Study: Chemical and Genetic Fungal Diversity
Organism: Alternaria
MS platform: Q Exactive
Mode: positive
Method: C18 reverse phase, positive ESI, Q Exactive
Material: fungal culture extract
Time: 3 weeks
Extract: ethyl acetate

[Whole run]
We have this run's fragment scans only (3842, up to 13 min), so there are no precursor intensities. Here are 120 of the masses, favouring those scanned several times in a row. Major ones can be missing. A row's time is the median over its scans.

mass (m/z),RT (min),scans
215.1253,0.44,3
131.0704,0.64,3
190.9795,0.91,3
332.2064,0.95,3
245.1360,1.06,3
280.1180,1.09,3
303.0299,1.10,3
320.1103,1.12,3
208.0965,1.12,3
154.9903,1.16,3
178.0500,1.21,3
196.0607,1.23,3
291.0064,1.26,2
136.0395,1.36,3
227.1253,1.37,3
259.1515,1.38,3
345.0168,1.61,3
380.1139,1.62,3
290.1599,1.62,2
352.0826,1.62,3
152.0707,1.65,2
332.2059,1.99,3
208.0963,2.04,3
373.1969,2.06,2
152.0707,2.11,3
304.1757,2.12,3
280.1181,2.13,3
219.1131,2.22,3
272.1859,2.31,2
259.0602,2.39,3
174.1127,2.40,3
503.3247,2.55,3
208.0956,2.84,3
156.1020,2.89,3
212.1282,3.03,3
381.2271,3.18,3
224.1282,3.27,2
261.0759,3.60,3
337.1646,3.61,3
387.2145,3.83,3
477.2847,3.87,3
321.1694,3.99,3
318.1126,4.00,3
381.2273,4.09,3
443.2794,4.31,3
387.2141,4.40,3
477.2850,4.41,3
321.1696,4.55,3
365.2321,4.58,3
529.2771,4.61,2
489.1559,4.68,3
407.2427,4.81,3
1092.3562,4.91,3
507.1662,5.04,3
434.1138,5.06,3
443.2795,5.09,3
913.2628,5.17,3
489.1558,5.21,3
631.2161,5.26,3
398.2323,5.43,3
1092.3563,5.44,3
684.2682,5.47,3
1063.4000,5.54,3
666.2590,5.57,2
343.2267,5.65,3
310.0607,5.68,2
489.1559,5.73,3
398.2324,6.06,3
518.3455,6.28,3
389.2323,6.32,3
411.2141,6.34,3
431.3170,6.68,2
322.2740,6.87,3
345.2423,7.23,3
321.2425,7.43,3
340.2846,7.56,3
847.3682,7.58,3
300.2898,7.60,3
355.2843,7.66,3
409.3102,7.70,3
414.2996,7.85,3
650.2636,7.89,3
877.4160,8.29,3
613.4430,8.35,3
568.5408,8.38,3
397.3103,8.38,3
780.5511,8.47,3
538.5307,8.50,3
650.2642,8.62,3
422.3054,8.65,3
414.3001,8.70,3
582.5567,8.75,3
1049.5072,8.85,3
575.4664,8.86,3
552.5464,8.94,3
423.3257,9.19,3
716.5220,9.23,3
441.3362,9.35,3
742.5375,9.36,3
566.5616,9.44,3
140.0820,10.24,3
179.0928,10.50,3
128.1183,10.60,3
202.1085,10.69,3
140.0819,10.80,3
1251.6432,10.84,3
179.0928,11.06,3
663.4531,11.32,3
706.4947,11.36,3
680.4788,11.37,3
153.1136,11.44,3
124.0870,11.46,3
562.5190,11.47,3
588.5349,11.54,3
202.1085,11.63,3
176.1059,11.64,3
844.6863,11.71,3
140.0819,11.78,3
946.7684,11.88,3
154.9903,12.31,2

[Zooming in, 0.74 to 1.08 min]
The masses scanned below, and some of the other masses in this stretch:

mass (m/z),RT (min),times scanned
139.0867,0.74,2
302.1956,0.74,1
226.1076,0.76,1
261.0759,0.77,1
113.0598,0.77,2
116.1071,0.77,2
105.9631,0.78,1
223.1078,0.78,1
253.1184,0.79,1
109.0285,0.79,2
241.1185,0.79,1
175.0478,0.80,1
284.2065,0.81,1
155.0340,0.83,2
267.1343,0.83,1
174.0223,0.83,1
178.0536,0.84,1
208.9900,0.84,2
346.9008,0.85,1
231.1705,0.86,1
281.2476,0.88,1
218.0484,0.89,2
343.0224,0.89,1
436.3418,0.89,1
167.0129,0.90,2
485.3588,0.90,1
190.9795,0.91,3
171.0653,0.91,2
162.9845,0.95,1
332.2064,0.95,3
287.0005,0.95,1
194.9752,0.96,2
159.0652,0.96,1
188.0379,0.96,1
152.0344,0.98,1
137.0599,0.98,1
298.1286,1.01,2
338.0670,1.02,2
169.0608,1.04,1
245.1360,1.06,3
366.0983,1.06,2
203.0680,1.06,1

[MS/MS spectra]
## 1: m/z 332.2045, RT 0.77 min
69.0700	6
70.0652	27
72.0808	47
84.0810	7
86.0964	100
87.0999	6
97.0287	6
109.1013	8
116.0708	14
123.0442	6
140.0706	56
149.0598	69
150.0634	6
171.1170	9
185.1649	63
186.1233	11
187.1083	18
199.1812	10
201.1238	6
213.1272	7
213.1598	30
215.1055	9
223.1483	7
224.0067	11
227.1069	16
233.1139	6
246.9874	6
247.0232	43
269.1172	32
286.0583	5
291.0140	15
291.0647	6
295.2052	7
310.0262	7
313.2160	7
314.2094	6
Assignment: Low-mass fragments fit 171.1170 C13H15+, 123.0442 C7H7O2+, 116.0708 C5H10NO2+, 109.1013 C8H13+, 97.0287 C5H5O2+, 86.0964 C5H12N+, 84.0810 C5H10N+, 72.0808 C4H10N+, 70.0652 C4H8N+, 69.0700 C5H9+. Often a marker: 86.0964 (leucine or isoleucine immonium), 70.0652 (proline immonium); isomers are possible. Formula: undetermined. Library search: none.

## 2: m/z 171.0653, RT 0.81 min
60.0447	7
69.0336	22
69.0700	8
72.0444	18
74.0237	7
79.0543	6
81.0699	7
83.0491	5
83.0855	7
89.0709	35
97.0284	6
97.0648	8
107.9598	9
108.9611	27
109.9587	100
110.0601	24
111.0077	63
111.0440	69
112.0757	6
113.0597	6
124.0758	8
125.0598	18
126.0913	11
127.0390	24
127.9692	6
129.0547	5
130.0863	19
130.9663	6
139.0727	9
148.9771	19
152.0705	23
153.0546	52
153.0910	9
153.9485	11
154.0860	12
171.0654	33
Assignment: Likely formula C8H10O4 ([M+H]+, ion C8H11O4+).

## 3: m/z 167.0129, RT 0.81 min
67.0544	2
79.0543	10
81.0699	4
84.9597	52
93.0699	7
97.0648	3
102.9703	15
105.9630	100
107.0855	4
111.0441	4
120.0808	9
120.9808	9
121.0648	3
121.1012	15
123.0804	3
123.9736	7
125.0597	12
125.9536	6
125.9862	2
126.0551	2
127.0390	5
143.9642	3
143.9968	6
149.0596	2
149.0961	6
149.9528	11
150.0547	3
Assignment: Reads as inorganic or metal-containing ion. This scan alone may not settle the call. Confidence 0.78.

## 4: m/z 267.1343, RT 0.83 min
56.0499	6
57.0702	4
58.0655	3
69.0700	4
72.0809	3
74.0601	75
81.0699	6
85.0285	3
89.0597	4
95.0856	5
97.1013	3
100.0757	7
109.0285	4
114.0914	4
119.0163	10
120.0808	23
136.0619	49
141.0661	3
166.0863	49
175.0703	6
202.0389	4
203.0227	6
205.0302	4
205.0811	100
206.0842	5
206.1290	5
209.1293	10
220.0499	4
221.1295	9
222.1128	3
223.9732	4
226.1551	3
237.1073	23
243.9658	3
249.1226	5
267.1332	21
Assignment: Composition C13H19N2O4+; not identified further.

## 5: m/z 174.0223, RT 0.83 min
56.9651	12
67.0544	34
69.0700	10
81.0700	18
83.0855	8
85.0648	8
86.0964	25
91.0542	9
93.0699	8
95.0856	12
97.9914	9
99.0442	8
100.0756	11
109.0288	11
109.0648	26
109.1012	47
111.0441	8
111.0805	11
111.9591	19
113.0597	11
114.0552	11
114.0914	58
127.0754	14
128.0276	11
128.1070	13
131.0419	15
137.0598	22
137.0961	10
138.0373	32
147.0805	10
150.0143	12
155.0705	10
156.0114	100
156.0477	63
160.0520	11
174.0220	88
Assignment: Tentative composition C6H8NO3S+. This scan alone may not settle the call. Some main peaks are unassigned, so the spectrum may be mixed.

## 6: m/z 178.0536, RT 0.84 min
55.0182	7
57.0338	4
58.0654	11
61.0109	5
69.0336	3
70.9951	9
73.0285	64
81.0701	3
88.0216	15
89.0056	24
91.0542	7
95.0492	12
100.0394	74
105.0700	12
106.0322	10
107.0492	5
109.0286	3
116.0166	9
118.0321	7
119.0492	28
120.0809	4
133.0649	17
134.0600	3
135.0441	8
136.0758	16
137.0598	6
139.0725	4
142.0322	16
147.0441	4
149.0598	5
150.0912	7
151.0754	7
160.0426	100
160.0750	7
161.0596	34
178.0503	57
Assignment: Precursor loses H2O to 160.0426, 2 H2O to 142.0322. Ranked ion formulas (unconfirmed): C6H12NO3S+, score 0.59. If right, neutral C6H11NO3S, [M+H]+. If C6H12NO3S+: fragments: 160.0426 C6H10NO2S+, 142.0322 C6H8NOS+, 118.0321 C4H8NOS+, 116.0166 C4H6NOS+, 106.0322 C3H8NOS+, 100.0394 C4H6NO2+, 95.0492 C6H7O+, 89.0056 C3H5OS+, 88.0216 C3H6NS+, 73.0285 C3H5O2+, 70.9951 C3H3S+, 61.0109 C2H5S+, 58.0654 C3H8N+, 55.0182 C3H3O+. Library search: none.

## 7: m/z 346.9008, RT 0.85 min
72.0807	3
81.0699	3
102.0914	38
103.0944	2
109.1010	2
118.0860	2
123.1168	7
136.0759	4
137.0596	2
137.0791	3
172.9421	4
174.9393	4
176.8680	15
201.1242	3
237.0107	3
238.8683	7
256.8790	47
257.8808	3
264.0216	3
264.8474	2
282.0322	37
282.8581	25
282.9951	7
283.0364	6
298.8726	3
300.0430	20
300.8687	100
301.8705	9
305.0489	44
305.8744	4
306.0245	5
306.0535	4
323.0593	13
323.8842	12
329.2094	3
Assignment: Low-mass fragments fit 123.1168 C9H15+, 102.0914 C5H12NO+. Formula: undetermined. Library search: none.

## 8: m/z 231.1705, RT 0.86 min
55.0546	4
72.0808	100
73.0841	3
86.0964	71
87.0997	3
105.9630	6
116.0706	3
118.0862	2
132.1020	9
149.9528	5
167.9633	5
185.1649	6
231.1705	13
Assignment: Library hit: ValylIsoleucine; C11H22N2O3; [M+H]+; CCC(C)C(NC(=O)C(N)C(C)C)C(=O)O. A positional isomer or stereoisomer could give the same spectrum.
Annotated peaks: 55.0546: C4H7+; 72.0808: C4H10N+; 86.0964: C5H12N+; 116.0706: C5H10NO2+; 132.1020: C6H14NO2+; 185.1649: C10H21N2O+; 231.1705: C11H23N2O3+ (precursor)

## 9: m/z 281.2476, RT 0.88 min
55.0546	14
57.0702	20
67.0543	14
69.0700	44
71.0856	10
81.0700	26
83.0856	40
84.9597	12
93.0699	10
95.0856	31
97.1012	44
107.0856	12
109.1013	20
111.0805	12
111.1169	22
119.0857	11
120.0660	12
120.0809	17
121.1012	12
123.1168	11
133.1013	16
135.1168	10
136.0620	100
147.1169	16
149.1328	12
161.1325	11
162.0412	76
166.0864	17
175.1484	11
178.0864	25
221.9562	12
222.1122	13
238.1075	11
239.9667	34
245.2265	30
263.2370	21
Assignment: Precursor loses H2O to 263.2370, 2 H2O to 245.2265. Low-mass fragments fit 149.1328 C11H17+, 135.1168 C10H15+, 123.1168 C9H15+, 121.1012 C9H13+, 111.1169 C8H15+, 111.0805 C7H11O+, 109.1013 C8H13+, 107.0856 C8H11+, 97.1012 C7H13+, 95.0856 C7H11+, 93.0699 C7H9+, 83.0856 C6H11+, 81.0700 C6H9+, 71.0856 C5H11+, 69.0700 C5H9+, 67.0543 C5H7+, 57.0702 C4H9+, 55.0546 C4H7+. Formula: undetermined. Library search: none.

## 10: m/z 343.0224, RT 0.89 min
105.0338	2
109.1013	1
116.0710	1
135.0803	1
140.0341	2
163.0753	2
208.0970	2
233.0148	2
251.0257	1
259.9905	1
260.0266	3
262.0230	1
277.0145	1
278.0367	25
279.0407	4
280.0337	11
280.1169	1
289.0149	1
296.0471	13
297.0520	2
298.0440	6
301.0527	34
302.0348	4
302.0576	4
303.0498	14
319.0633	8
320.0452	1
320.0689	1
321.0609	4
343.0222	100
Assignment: Tentative composition C12H14Cl2N2NaO4+. This ion alone may not settle the call.

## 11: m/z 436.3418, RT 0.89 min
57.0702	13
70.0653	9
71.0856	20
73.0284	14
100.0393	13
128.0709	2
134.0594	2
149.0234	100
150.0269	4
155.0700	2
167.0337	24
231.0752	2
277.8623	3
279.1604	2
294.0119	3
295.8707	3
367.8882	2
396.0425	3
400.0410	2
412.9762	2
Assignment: Likely formula C26H42O4 ([M+NH4]+, ion C26H46NO4+). Confidence 0.89. Likely class: Benzene and substituted derivatives.
Annotated peaks: 57.0702: C4H9+; 71.0856: C5H11+; 73.0284: C3H5O2+; 149.0234: C8H5O3+; 167.0337: C8H7O4+
Chance of each structure for C26H42O4 [M+NH4]+: 11% Dinonyl phthalate, CCCCCCCCCOC(=O)c1ccccc1C(=O)OCCCCCCCCC; 5% Octyl decyl phthalate, CCCCCCCCCCOC(=O)c1ccccc1C(=O)OCCCCCCCC; 4% 1-O-heptyl 2-O-undecyl benzene-1,2-dicarboxylate, CCCCCCCCCCCOC(=O)c1ccccc1C(=O)OCCCCCCC; 3% bis(2-ethylheptyl) benzene-1,2-dicarboxylate, CCCCCC(CC)COC(=O)c1ccccc1C(=O)OCC(CC)CCCCC; 77% not listed

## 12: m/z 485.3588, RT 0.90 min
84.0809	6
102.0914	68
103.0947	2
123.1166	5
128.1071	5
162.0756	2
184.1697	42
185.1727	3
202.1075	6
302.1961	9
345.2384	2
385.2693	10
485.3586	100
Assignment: Likely formula C26H48N2O6 ([M+H]+, ion C26H49N2O6+). Confidence 0.99. Likely class: Piperidines.
Annotated peaks: 84.0809: C5H10N+; 102.0914: C5H12NO+; 123.1166: C9H15+; 128.1071: C7H14NO+; 184.1697: C11H22NO+; 202.1075: C9H16NO4+; 302.1961: C15H28NO5+; 385.2693: C20H37N2O5+; 485.3586: C26H49N2O6+ (precursor)
Chance of each structure for C26H48N2O6 [M+H]+: 49% CC1(C)CC(OC(=O)CCC(=O)OC2CC(C)(C)N(CCO)C(C)(C)C2)CC(C)(C)N1CCO; 5% CCON1C(C)(C)CC(OC(=O)CCC(=O)OC2CC(C)(C)N(OCC)C(C)(C)C2)CC1(C)C; 46% not listed

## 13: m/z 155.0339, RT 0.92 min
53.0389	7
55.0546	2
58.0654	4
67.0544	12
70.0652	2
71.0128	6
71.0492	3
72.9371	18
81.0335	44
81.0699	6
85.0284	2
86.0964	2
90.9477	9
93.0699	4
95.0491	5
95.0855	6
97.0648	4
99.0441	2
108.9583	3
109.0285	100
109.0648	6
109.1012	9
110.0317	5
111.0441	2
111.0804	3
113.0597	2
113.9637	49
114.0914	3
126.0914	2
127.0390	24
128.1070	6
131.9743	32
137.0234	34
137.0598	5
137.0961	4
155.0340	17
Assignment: Likely formula C7H6O4 ([M+H]+, ion C7H7O4+). Confidence 0.88.
Annotated peaks: 53.0389: C4H5+; 67.0544: C5H7+; 71.0128: C3H3O2+; 81.0335: C5H5O+; 109.0285: C6H5O2+; 127.0390: C6H7O3+; 137.0234: C7H5O3+; 155.0340: C7H7O4+ (precursor)

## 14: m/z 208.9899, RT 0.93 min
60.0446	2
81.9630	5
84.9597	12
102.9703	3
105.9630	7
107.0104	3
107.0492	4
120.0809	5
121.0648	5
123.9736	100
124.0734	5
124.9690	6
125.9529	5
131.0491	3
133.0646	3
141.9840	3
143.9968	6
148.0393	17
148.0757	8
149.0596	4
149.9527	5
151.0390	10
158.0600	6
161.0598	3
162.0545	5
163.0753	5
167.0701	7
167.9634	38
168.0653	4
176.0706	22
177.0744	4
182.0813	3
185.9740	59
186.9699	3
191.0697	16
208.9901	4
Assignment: Probably not a sample metabolite as such: calcium adduct ion, CaC3H9N2O4S+. Confidence 0.66.

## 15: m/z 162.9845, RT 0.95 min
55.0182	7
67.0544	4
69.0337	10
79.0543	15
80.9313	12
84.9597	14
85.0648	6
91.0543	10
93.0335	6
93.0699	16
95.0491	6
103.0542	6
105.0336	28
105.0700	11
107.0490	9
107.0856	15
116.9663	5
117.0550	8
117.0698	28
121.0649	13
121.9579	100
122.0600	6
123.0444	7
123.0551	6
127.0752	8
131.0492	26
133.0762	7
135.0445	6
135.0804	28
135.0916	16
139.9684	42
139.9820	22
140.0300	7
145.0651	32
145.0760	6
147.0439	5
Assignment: Formula: undetermined. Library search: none.

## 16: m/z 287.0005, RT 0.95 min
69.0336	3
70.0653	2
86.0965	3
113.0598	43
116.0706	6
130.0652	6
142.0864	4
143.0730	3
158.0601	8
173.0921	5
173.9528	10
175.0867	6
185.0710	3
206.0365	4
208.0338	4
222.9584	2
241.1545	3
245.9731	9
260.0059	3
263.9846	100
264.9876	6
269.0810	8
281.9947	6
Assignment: Probably not a sample metabolite as such: calcium adduct ion, CaC8H11N2O5S+. Confidence 0.50.

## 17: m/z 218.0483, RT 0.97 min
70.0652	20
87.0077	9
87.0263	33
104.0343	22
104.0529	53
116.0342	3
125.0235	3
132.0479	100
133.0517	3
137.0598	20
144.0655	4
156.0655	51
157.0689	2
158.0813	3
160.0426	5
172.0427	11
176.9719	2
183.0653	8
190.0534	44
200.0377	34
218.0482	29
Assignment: Tentative composition C8H12NO4S+. Confidence 0.78.
Annotated peaks: 70.0652: C4H8N+; 87.0077: C3H3O3+; 87.0263: C4H7S+; 104.0343: C3H6NO3+; 104.0529: C4H10NS+; 132.0479: C5H10NOS+; 137.0598: C8H9O2+; 144.0655: C6H10NO3+; 156.0655: C7H10NO3+; 160.0426: C6H10NO2S+; 172.0427: C7H10NO2S+; 190.0534: C7H12NO3S+; 200.0377: C8H10NO3S+; 218.0482: C8H12NO4S+ (precursor)

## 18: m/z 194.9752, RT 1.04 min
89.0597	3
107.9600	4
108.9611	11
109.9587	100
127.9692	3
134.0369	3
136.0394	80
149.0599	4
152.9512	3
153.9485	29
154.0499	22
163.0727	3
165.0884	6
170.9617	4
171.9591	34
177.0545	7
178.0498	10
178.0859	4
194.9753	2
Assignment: Reads as inorganic or metal-containing ion. This scan alone may not settle the call. Confidence 0.78.

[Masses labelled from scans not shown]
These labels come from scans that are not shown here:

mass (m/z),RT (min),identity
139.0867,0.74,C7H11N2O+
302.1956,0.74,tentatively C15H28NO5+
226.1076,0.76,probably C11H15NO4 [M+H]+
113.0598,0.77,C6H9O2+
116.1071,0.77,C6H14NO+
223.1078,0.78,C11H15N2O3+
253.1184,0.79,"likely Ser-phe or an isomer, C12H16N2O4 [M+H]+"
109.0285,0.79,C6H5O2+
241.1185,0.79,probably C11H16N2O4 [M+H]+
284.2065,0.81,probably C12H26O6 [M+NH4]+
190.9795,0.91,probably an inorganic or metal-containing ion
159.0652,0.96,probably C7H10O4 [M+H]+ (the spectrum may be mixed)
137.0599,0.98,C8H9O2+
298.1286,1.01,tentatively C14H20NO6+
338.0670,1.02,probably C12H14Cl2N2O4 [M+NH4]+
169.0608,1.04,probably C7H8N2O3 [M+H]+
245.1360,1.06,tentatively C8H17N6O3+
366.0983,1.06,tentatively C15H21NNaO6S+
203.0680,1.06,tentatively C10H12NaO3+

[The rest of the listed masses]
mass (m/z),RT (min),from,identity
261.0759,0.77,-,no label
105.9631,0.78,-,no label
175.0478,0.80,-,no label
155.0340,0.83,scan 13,probably C7H6O4 [M+H]+
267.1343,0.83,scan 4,probably C13H19N2O4+
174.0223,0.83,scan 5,tentatively C6H8NO3S+ (the spectrum may be mixed)
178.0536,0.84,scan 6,no label
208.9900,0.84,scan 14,probably a calcium adduct ion
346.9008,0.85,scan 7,no label
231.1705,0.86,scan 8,"putatively ValylIsoleucine or an isomer, C11H22N2O3 [M+H]+"
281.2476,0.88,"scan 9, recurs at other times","no label (perhaps background, or a peak's tail)"
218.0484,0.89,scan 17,tentatively C8H12NO4S+
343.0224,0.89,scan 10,tentatively C12H14Cl2N2NaO4+
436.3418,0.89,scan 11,probably C26H42O4 [M+NH4]+
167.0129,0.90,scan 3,probably an inorganic or metal-containing ion
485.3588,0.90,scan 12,probably C26H48N2O6 [M+H]+
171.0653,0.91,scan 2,probably C8H10O4 [M+H]+
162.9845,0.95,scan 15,no label
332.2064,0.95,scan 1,no label
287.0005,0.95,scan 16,probably a calcium adduct ion
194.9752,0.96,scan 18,probably an inorganic or metal-containing ion
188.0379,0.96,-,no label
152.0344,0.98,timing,probably [M+H-NH3]+ of the molecule that gives 169.0608 (C7H8N2O3)

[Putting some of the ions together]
- At 1.04 min, 2 masses probably come from one molecule, C7H8N2O3: 169.0608 [M+H]+ and 152.0344 [M+H-NH3]+.